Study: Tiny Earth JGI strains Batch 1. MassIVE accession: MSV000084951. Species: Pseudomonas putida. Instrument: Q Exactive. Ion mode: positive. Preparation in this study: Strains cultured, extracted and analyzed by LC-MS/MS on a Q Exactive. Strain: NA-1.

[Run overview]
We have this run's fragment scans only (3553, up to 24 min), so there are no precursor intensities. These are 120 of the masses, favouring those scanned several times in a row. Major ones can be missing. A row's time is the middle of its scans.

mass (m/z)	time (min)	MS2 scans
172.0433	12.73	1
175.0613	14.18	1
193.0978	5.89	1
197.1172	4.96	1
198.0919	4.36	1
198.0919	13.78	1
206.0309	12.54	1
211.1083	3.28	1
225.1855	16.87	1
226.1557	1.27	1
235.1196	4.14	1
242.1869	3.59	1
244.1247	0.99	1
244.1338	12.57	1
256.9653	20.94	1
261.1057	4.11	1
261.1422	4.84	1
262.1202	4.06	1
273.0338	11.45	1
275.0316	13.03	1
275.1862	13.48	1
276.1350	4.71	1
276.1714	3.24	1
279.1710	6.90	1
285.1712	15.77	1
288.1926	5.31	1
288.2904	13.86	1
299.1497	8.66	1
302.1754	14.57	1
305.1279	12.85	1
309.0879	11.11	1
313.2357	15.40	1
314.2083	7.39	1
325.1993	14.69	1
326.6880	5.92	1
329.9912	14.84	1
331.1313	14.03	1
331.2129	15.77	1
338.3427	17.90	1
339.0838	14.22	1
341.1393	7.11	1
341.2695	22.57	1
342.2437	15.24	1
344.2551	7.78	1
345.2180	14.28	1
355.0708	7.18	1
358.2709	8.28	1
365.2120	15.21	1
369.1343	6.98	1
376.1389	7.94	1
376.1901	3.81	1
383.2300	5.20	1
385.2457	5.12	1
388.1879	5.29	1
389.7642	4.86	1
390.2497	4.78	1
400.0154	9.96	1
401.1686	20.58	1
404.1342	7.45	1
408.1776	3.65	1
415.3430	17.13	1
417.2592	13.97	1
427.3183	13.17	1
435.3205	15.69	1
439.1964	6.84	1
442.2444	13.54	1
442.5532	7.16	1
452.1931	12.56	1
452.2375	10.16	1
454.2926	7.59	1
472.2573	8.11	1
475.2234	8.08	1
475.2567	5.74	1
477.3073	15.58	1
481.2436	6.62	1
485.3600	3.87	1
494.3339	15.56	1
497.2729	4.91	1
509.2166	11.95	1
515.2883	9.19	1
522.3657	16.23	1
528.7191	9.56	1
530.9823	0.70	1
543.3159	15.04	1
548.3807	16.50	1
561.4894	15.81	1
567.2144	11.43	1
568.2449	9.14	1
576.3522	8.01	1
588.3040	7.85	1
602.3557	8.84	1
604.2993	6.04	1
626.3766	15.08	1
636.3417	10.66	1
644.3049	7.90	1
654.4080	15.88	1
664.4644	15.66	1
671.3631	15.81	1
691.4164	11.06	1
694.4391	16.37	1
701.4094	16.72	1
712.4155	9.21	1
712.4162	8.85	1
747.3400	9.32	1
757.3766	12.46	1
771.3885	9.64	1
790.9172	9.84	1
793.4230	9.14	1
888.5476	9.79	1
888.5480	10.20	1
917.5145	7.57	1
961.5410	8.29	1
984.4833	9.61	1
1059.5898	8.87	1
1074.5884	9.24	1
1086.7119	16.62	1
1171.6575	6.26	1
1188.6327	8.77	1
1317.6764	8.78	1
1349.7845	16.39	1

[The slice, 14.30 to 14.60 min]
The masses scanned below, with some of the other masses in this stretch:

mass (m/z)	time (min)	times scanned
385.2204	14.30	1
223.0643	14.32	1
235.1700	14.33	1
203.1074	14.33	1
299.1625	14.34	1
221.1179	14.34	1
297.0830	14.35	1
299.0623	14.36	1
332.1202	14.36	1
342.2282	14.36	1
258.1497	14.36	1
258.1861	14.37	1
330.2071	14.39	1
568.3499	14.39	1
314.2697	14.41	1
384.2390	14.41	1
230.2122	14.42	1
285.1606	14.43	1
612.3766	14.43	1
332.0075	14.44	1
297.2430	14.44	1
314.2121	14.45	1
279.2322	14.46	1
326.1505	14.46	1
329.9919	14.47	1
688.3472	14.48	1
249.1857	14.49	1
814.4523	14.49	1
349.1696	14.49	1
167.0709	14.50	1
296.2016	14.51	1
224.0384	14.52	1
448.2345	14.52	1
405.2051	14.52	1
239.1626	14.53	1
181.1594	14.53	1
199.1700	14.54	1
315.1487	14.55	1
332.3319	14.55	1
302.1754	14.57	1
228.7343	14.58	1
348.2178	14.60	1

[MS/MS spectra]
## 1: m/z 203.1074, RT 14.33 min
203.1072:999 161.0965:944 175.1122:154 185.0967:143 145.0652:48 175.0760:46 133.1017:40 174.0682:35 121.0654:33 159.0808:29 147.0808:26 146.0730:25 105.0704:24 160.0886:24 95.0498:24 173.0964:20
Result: Composition C13H15O2+; not identified further.
Assigned peaks:
- 133.1017: C10H13+ (loss of C3H2O2)
- 145.0652: C10H9O+ (loss of C3H6O)
- 161.0965: C11H13O+ (loss of C2H2O)
- 175.0760: C11H11O2+ (loss of C2H4)
- 175.1122: C12H15O+ (loss of CO)
- 185.0967: C13H13O+ (loss of H2O)
- 203.1072: C13H15O2+ precursor

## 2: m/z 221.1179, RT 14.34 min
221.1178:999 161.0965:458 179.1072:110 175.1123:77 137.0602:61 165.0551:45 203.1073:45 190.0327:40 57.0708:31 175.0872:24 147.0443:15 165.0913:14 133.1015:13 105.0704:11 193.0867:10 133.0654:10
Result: Composition C13H17O3+; not identified further.
Assigned peaks:
- 57.0708: C4H9+ (loss of C9H8O3)
- 137.0602: C8H9O2+ (loss of C5H8O)
- 161.0965: C11H13O+ (loss of C2H4O2)
- 165.0551: C9H9O3+ (loss of C4H8)
- 175.1123: C12H15O+ (loss of CH2O2)
- 179.1072: C11H15O2+ (loss of C2H2O)
- 203.1073: C13H15O2+ (loss of H2O)
- 221.1178: C13H17O3+ precursor

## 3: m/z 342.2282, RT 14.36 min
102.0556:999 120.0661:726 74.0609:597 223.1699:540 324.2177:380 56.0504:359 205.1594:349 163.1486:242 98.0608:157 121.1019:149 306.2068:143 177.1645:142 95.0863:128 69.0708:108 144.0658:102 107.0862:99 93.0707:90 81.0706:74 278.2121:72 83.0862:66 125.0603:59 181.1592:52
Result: Ion C18H32NO5+, likely [M+H]+ of C18H31NO5; structure open. Class: Carboxylic acids and derivatives.
Assigned peaks:
- 56.0504: C3H6N+
- 69.0708: C5H9+
- 74.0609: C3H8NO+
- 81.0706: C6H9+
- 83.0862: C6H11+
- 93.0707: C7H9+
- 95.0863: C7H11+
- 98.0608: C5H8NO+
- 102.0556: C4H8NO2+
- 107.0862: C8H11+
- 120.0661: C4H10NO3+
- 121.1019: C9H13+
- 125.0603: C7H9O2+
- 144.0658: C6H10NO3+ (loss of C12H22O2)
- 163.1486: C12H19+ (loss of C6H13NO5)
- 177.1645: C13H21+ (loss of C5H11NO5)
- 181.1592: C12H21O+ (loss of C6H11NO4)
- 205.1594: C14H21O+ (loss of C4H11NO4)
- 223.1699: C14H23O2+ (loss of C4H9NO3)
- 278.2121: C17H28NO2+ (loss of CH2O2 + H2O)
- 306.2068: C18H28NO3+ (loss of 2 H2O)
- 324.2177: C18H30NO4+ (loss of H2O)

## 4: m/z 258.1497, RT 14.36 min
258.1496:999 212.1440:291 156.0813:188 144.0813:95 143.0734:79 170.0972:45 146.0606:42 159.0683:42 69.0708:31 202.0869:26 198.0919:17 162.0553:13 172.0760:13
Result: Ion C16H20NO2+, likely [M+H]+ of C16H19NO2; structure open. Class: Carboxylic acids and derivatives.
Assigned peaks:
- 69.0708: C5H9+ (loss of C11H11NO2)
- 143.0734: C10H9N+•
- 144.0813: C10H10N+ (loss of C6H10O2)
- 146.0606: C9H8NO+ (loss of C7H12O)
- 156.0813: C11H10N+ (loss of C5H10O2)
- 159.0683: C10H9NO+•
- 162.0553: C9H8NO2+ (loss of C7H12)
- 170.0972: C12H12N+ (loss of C4H8O2)
- 172.0760: C11H10NO+ (loss of C5H10O)
- 198.0919: C13H12NO+ (loss of C3H8O)
- 202.0869: C12H12NO2+ (loss of C4H8)
- 212.1440: C15H18N+ (loss of CH2O2)
- 258.1496: C16H20NO2+ precursor
Chance of each structure for C16H19NO2 [M+H]+:
- 4-methyl-2-(naphthalen-2-ylamino)pentanoic acid, CC(C)CC(Nc1ccc2ccccc2c1)C(=O)O, p=0.15
- other, p=0.85

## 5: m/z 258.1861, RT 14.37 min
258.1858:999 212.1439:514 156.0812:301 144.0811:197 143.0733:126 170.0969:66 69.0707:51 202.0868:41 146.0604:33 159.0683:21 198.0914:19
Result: Composition C17H24NO+; not identified further.
Assigned peaks:
- 69.0707: C5H9+ (loss of C12H15NO)
- 143.0733: C10H9N+•
- 144.0811: C10H10N+ (loss of C7H14O)
- 146.0604: C9H8NO+ (loss of C8H16)
- 156.0812: C11H10N+ (loss of C6H14O)
- 170.0969: C12H12N+ (loss of C5H12O)
- 212.1439: C15H18N+ (loss of C2H6O)
- 258.1858: C17H24NO+ precursor
Chance of each structure for C17H23NO [M+H]+:
- 8-quinolin-2-yloctan-1-ol, OCCCCCCCCc1ccc2ccccc2n1, p=0.21
- other, p=0.79

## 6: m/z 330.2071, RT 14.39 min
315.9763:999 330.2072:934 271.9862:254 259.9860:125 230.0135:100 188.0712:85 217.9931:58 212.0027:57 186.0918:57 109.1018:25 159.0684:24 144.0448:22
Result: Best ion formula, uncertain: C20H28NO3+. Much of the strong signal is not assigned to this ion.

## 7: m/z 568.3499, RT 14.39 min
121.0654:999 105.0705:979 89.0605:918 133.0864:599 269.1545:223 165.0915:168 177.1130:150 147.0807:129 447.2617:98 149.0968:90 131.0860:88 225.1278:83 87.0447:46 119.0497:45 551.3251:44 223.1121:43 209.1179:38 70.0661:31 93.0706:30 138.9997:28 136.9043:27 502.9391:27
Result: Composition C30H50NO9+; not identified further.
Assigned peaks:
- 87.0447: C4H7O2+
- 89.0605: C4H9O2+
- 105.0705: C8H9+
- 119.0497: C8H7O+
- 121.0654: C8H9O+
- 131.0860: C10H11+
- 133.0864: C6H13O3+
- 147.0807: C10H11O+
- 149.0968: C10H13O+
- 165.0915: C10H13O2+
- 177.1130: C8H17O4+
- 223.1121: C16H15O+
- 225.1278: C16H17O+
- 269.1545: C18H21O2+
- 447.2617: C22H39O9+ (loss of C8H11N)
- 551.3251: C30H47O9+ (loss of NH3)

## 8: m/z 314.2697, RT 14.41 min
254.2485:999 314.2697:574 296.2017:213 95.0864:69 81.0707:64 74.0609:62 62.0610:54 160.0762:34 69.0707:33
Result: Composition C18H36NO3+; not identified further.
Assigned peaks:
- 62.0610: C2H8NO+
- 74.0609: C3H8NO+
- 81.0707: C6H9+
- 95.0864: C7H11+
- 254.2485: C16H32NO+ (loss of C2H4O2)
- 314.2697: C18H36NO3+ precursor

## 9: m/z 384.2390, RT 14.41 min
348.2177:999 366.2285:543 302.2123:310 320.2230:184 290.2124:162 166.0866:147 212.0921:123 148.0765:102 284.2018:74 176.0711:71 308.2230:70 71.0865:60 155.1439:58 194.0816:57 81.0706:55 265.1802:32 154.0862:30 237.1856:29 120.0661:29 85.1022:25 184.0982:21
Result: Composition C20H34NO6+; not identified further.
Assigned peaks:
- 71.0865: C5H11+
- 81.0706: C6H9+
- 148.0765: C9H10NO+
- 155.1439: C10H19O+
- 166.0866: C9H12NO2+
- 176.0711: C10H10NO2+
- 194.0816: C10H12NO3+ (loss of C10H22O3)
- 212.0921: C10H14NO4+ (loss of C10H20O2)
- 284.2018: C19H26NO+
- 290.2124: C18H28NO2+ (loss of C2H6O4)
- 302.2123: C19H28NO2+
- 308.2230: C18H30NO3+ (loss of C2H4O3)
- 320.2230: C19H30NO3+ (loss of CH2O2 + H2O)
- 348.2177: C20H30NO4+ (loss of 2 H2O)
- 366.2285: C20H32NO5+ (loss of H2O)

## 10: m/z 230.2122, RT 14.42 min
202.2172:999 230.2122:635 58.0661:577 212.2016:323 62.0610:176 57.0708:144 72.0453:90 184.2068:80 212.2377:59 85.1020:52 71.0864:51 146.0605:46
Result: Ion C13H28NO2+, likely [M+H]+ of C13H27NO2; structure open.
Assigned peaks:
- 57.0708: C4H9+ (loss of C9H19NO2)
- 58.0661: C3H8N+ (loss of C10H20O2)
- 62.0610: C2H8NO+ (loss of C11H20O)
- 71.0864: C5H11+ (loss of C8H17NO2)
- 72.0453: C3H6NO+ (loss of C10H22O)
- 85.1020: C6H13+ (loss of C7H15NO2)
- 184.2068: C12H26N+ (loss of CH2O2)
- 202.2172: C12H28NO+ (loss of CO)
- 212.2016: C13H26NO+ (loss of H2O)
- 230.2122: C13H28NO2+ precursor

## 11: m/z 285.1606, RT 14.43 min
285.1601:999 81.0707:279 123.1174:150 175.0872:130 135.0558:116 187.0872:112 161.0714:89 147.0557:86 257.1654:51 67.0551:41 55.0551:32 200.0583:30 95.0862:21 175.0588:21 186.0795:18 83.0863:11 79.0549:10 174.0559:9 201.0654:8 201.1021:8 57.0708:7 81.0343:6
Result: Composition C17H21N2O2+; not identified further.
Assigned peaks:
- 55.0551: C4H7+
- 67.0551: C5H7+
- 81.0707: C6H9+
- 95.0862: C7H11+ (loss of C10H10N2O2)
- 123.1174: C9H15+ (loss of C8H6N2O2)
- 135.0558: C7H7N2O+ (loss of C10H14O)
- 147.0557: C8H7N2O+ (loss of C9H14O)
- 161.0714: C9H9N2O+ (loss of C8H12O)
- 175.0872: C10H11N2O+ (loss of C7H10O)
- 187.0872: C11H11N2O+ (loss of C6H10O)
- 200.0583: C11H8N2O2+•
- 257.1654: C16H21N2O+ (loss of CO)
- 285.1601: C17H21N2O2+ precursor

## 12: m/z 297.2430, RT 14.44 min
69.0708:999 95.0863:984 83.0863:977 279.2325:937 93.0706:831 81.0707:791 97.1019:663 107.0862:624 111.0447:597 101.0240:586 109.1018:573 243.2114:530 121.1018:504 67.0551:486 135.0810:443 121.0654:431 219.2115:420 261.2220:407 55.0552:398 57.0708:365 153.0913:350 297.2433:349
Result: Composition C18H33O3+; not identified further.
Assigned peaks:
- 55.0552: C4H7+
- 57.0708: C4H9+
- 67.0551: C5H7+
- 69.0708: C5H9+
- 81.0707: C6H9+
- 83.0863: C6H11+
- 93.0706: C7H9+
- 95.0863: C7H11+
- 97.1019: C7H13+
- 101.0240: C4H5O3+ (loss of C14H28)
- 107.0862: C8H11+ (loss of C10H22O3)
- 109.1018: C8H13+ (loss of C10H20O3)
- 111.0447: C6H7O2+ (loss of C12H26O)
- 121.0654: C8H9O+
- 121.1018: C9H13+ (loss of C9H20O3)
- 135.0810: C9H11O+
- 153.0913: C9H13O2+ (loss of C9H20O)
- 219.2115: C16H27+ (loss of C2H6O3)
- 243.2114: C18H27+ (loss of 3 H2O)
- 261.2220: C18H29O+ (loss of 2 H2O)
- 279.2325: C18H31O2+ (loss of H2O)
- 297.2433: C18H33O3+ precursor

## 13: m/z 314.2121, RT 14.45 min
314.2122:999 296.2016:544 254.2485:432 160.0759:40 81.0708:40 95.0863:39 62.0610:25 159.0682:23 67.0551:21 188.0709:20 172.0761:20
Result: Ion C20H28NO2+, likely [M+H]+ of C20H27NO2; structure open.
Assigned peaks:
- 62.0610: C2H8NO+
- 81.0708: C6H9+
- 95.0863: C7H11+
- 160.0759: C10H10NO+ (loss of C10H18O)
- 296.2016: C20H26NO+ (loss of H2O)
- 314.2122: C20H28NO2+ precursor

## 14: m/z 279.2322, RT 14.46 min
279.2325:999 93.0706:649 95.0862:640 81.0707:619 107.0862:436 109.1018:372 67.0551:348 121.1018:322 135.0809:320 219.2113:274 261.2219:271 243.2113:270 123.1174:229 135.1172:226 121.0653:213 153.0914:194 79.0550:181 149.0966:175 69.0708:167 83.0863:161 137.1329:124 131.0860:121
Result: Composition C18H31O2+; not identified further. Class: Fatty Acyls.
Assigned peaks:
- 67.0551: C5H7+
- 69.0708: C5H9+
- 79.0550: C6H7+
- 81.0707: C6H9+ (loss of C12H22O2)
- 83.0863: C6H11+ (loss of C12H20O2)
- 93.0706: C7H9+ (loss of C11H22O2)
- 95.0862: C7H11+ (loss of C11H20O2)
- 107.0862: C8H11+ (loss of C10H20O2)
- 109.1018: C8H13+ (loss of C10H18O2)
- 121.0653: C8H9O+ (loss of C10H22O)
- 121.1018: C9H13+ (loss of C9H18O2)
- 123.1174: C9H15+ (loss of C9H16O2)
- 131.0860: C10H11+
- 135.0809: C9H11O+ (loss of C9H20O)
- 135.1172: C10H15+ (loss of C8H16O2)
- 137.1329: C10H17+ (loss of C8H14O2)
- 149.0966: C10H13O+ (loss of C8H18O)
- 153.0914: C9H13O2+ (loss of C9H18)
- 219.2113: C16H27+ (loss of C2H4O2)
- 243.2113: C18H27+ (loss of 2 H2O)
- 261.2219: C18H29O+ (loss of H2O)
- 279.2325: C18H31O2+ precursor

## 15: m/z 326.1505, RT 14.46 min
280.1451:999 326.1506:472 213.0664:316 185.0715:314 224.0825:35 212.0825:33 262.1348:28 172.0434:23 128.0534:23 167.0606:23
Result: Ion C18H20N3O3+, likely [M+H]+ of C18H19N3O3; structure open.
Assigned peaks:
- 185.0715: C11H9N2O+ (loss of C7H11NO2)
- 213.0664: C12H9N2O2+ (loss of C6H11NO)
- 280.1451: C17H18N3O+ (loss of CH2O2)
- 326.1506: C18H20N3O3+ precursor
Chance of each structure for C18H19N3O3 [M+H]+:
- CCC(C)C(NC(=O)c1cc2c(cn1)[nH]c1ccccc12)C(=O)O, p=0.05
- CC(C)CC(NC(=O)c1nccc2c1[nH]c1ccccc12)C(=O)O (in silico), p=0.04
- CC(C)CC(NC(=O)c1cc2c(cn1)[nH]c1ccccc12)C(=O)O, p=0.03
- other, p=0.88

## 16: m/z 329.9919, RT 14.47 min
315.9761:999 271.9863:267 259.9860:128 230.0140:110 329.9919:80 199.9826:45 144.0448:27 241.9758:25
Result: Likely inorganic or metal-containing ion.

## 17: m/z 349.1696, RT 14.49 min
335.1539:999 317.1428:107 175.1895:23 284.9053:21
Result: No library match. Candidate ion formulas, none certain: C16H29O6S+, score 0.18. Losses from the precursor: CH4O to 317.1428.

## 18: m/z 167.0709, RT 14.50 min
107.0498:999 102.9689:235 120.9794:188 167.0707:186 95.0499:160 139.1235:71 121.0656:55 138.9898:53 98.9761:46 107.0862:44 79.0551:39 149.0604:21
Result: Ion C9H11O3+, likely [M+H]+ of C9H10O3; structure open.
Assigned peaks:
- 95.0499: C6H7O+ (loss of C3H4O2)
- 107.0498: C7H7O+ (loss of C2H4O2)
- 121.0656: C8H9O+ (loss of CH2O2)
- 167.0707: C9H11O3+ precursor
Chance of each structure for C9H10O3 [M+H]+:
- 3-(4-hydroxyphenyl)propionic acid, O=C(O)CCc1ccc(O)cc1, p=0.10
- methyl 4-hydroxyphenylacetate, COC(=O)Cc1ccc(O)cc1, p=0.04
- other, p=0.86

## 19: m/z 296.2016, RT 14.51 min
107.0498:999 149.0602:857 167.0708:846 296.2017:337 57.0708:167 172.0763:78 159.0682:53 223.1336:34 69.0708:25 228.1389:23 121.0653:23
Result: Best ion formula, uncertain: C20H26NO+. Another ion of the same compound would help confirm this. Much of the strong signal is not assigned to this ion.

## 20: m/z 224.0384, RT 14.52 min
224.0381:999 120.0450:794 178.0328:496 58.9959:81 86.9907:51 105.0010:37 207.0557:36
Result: Dihydroaeruginoic acid, C10H9NO3S, [M+H]+, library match (level 2). SMILES c1ccc(O)c(C2=NC(C(=O)O)CS2)c1 Stereochemistry is not determined. Class: Organic acids and derivatives > Carboxylic acids and derivatives.
Assigned peaks:
- 58.9959: C2H3S+ (loss of C8H7NO3)
- 86.9907: C3H3OS+ (loss of C7H7NO2)
- 105.0010: C3H5O2S+ (loss of C7H5NO)
- 120.0450: C7H6NO+ (loss of C3H4O2S)
- 178.0328: C9H8NOS+ (loss of CH2O2)
- 224.0381: C10H10NO3S+ precursor

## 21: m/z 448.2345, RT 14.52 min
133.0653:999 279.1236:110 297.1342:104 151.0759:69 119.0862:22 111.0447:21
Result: Ion C24H34NO7+, likely [M+NH4]+ of C24H30O7; structure open.
Assigned peaks:
- 133.0653: C9H9O+
- 151.0759: C9H11O2+
- 279.1236: C15H19O5+ (loss of C9H15NO2)
- 297.1342: C15H21O6+ (loss of C9H13NO)

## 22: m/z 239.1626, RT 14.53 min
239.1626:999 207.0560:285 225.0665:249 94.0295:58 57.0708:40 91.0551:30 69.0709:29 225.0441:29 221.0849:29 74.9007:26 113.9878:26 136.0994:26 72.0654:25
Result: Best ion formula, uncertain: C12H24NaO3+. Another ion of the same compound would help confirm this.

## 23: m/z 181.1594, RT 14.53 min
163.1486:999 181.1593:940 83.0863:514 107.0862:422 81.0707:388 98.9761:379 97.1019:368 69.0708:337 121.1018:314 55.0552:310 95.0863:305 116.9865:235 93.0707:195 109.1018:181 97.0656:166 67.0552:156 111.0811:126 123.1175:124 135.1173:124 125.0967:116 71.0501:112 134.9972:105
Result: Composition C12H21O+; not identified further.
Assigned peaks:
- 55.0552: C4H7+ (loss of C8H14O)
- 67.0552: C5H7+ (loss of C7H14O)
- 69.0708: C5H9+ (loss of C7H12O)
- 71.0501: C4H7O+ (loss of C8H14)
- 81.0707: C6H9+ (loss of C6H12O)
- 83.0863: C6H11+ (loss of C6H10O)
- 93.0707: C7H9+ (loss of C5H12O)
- 95.0863: C7H11+ (loss of C5H10O)
- 97.0656: C6H9O+ (loss of C6H12)
- 97.1019: C7H13+ (loss of C5H8O)
- 107.0862: C8H11+ (loss of C4H10O)
- 109.1018: C8H13+ (loss of C4H8O)
- 111.0811: C7H11O+ (loss of C5H10)
- 121.1018: C9H13+ (loss of C3H8O)
- 123.1175: C9H15+ (loss of C3H6O)
- 125.0967: C8H13O+ (loss of C4H8)
- 135.1173: C10H15+ (loss of C2H6O)
- 163.1486: C12H19+ (loss of H2O)
- 181.1593: C12H21O+ precursor

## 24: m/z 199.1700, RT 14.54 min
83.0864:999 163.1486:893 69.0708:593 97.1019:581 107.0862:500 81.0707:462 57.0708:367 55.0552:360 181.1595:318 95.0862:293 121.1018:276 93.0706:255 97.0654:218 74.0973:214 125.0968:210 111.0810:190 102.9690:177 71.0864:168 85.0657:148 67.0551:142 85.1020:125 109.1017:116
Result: Composition C12H23O2+; not identified further.
Assigned peaks:
- 55.0552: C4H7+ (loss of C8H16O2)
- 57.0708: C4H9+ (loss of C8H14O2)
- 67.0551: C5H7+ (loss of C7H16O2)
- 69.0708: C5H9+ (loss of C7H14O2)
- 71.0864: C5H11+ (loss of C7H12O2)
- 81.0707: C6H9+ (loss of C6H14O2)
- 83.0864: C6H11+ (loss of C6H12O2)
- 85.0657: C5H9O+ (loss of C7H14O)
- 85.1020: C6H13+ (loss of C6H10O2)
- 93.0706: C7H9+
- 95.0862: C7H11+ (loss of C5H12O2)
- 97.0654: C6H9O+ (loss of C6H14O)
- 97.1019: C7H13+ (loss of C5H10O2)
- 107.0862: C8H11+
- 109.1017: C8H13+ (loss of C4H10O2)
- 111.0810: C7H11O+ (loss of C5H12O)
- 121.1018: C9H13+
- 125.0968: C8H13O+ (loss of C4H10O)
- 163.1486: C12H19+ (loss of 2 H2O)
- 181.1595: C12H21O+ (loss of H2O)

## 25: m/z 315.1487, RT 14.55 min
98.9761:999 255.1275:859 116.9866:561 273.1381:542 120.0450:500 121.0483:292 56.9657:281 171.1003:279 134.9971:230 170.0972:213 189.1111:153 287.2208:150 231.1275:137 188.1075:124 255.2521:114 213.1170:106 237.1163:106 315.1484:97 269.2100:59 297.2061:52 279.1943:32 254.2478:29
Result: Likely calcium adduct ion: CaC14H27O5+.

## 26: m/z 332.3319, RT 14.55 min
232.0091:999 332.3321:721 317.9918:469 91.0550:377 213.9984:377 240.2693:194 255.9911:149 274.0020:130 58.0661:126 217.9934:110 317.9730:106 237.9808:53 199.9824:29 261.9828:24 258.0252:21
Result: Composition C23H42N+; not identified further. Much of the strong signal is not assigned to this ion.

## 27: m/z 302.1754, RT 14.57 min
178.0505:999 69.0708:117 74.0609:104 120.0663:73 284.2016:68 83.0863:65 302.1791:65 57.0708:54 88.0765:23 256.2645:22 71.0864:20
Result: Best ion formula, uncertain: C18H24NO3+.
Assigned peaks:
- 57.0708: C4H9+
- 69.0708: C5H9+
- 74.0609: C3H8NO+
- 83.0863: C6H11+
- 120.0663: C4H10NO3+ (loss of C14H14)
- 178.0505: C9H8NO3+ (loss of C9H16)
- 302.1791: C18H24NO3+ precursor

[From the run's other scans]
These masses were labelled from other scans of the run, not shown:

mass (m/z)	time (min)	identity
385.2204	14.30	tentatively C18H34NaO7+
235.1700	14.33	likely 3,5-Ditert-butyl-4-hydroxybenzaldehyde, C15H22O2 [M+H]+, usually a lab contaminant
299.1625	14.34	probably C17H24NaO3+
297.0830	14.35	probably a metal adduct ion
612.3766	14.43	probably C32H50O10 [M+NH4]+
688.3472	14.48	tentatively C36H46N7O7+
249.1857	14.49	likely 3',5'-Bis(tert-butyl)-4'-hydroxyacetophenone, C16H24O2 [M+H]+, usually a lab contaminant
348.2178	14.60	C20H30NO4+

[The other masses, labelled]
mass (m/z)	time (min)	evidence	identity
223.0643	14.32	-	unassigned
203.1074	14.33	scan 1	C13H15O2+
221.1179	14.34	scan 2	C13H17O3+
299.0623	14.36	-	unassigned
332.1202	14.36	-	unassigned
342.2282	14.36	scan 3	probably C18H31NO5 [M+H]+
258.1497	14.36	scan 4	probably C16H19NO2 [M+H]+
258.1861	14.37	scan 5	C17H24NO+
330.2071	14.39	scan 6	tentatively C20H28NO3+ (the spectrum may be mixed)
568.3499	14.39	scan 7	C30H50NO9+
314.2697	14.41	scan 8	C18H36NO3+
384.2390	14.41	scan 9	C20H34NO6+
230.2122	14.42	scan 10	probably C13H27NO2 [M+H]+
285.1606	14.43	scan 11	C17H21N2O2+
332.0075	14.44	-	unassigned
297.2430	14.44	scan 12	C18H33O3+
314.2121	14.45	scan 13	probably C20H27NO2 [M+H]+
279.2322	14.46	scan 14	C18H31O2+
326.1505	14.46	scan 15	probably C18H19N3O3 [M+H]+
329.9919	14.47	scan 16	probably an inorganic or metal-containing ion
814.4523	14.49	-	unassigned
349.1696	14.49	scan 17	unassigned
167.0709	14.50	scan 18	probably C9H10O3 [M+H]+
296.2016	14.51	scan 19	tentatively C20H26NO+ (the spectrum may be mixed)
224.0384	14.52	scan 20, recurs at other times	putatively Dihydroaeruginoic acid, C10H9NO3S [M+H]+ (perhaps background, or a peak's tail)
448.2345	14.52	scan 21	probably C24H30O7 [M+NH4]+
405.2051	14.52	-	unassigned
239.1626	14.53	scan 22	tentatively C12H24NaO3+
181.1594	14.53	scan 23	C12H21O+
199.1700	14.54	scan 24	C12H23O2+
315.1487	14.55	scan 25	probably a calcium adduct ion
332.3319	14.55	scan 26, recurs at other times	probably C23H42N+ (the spectrum may be mixed) (perhaps background, or a peak's tail)
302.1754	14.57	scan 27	tentatively C18H24NO3+
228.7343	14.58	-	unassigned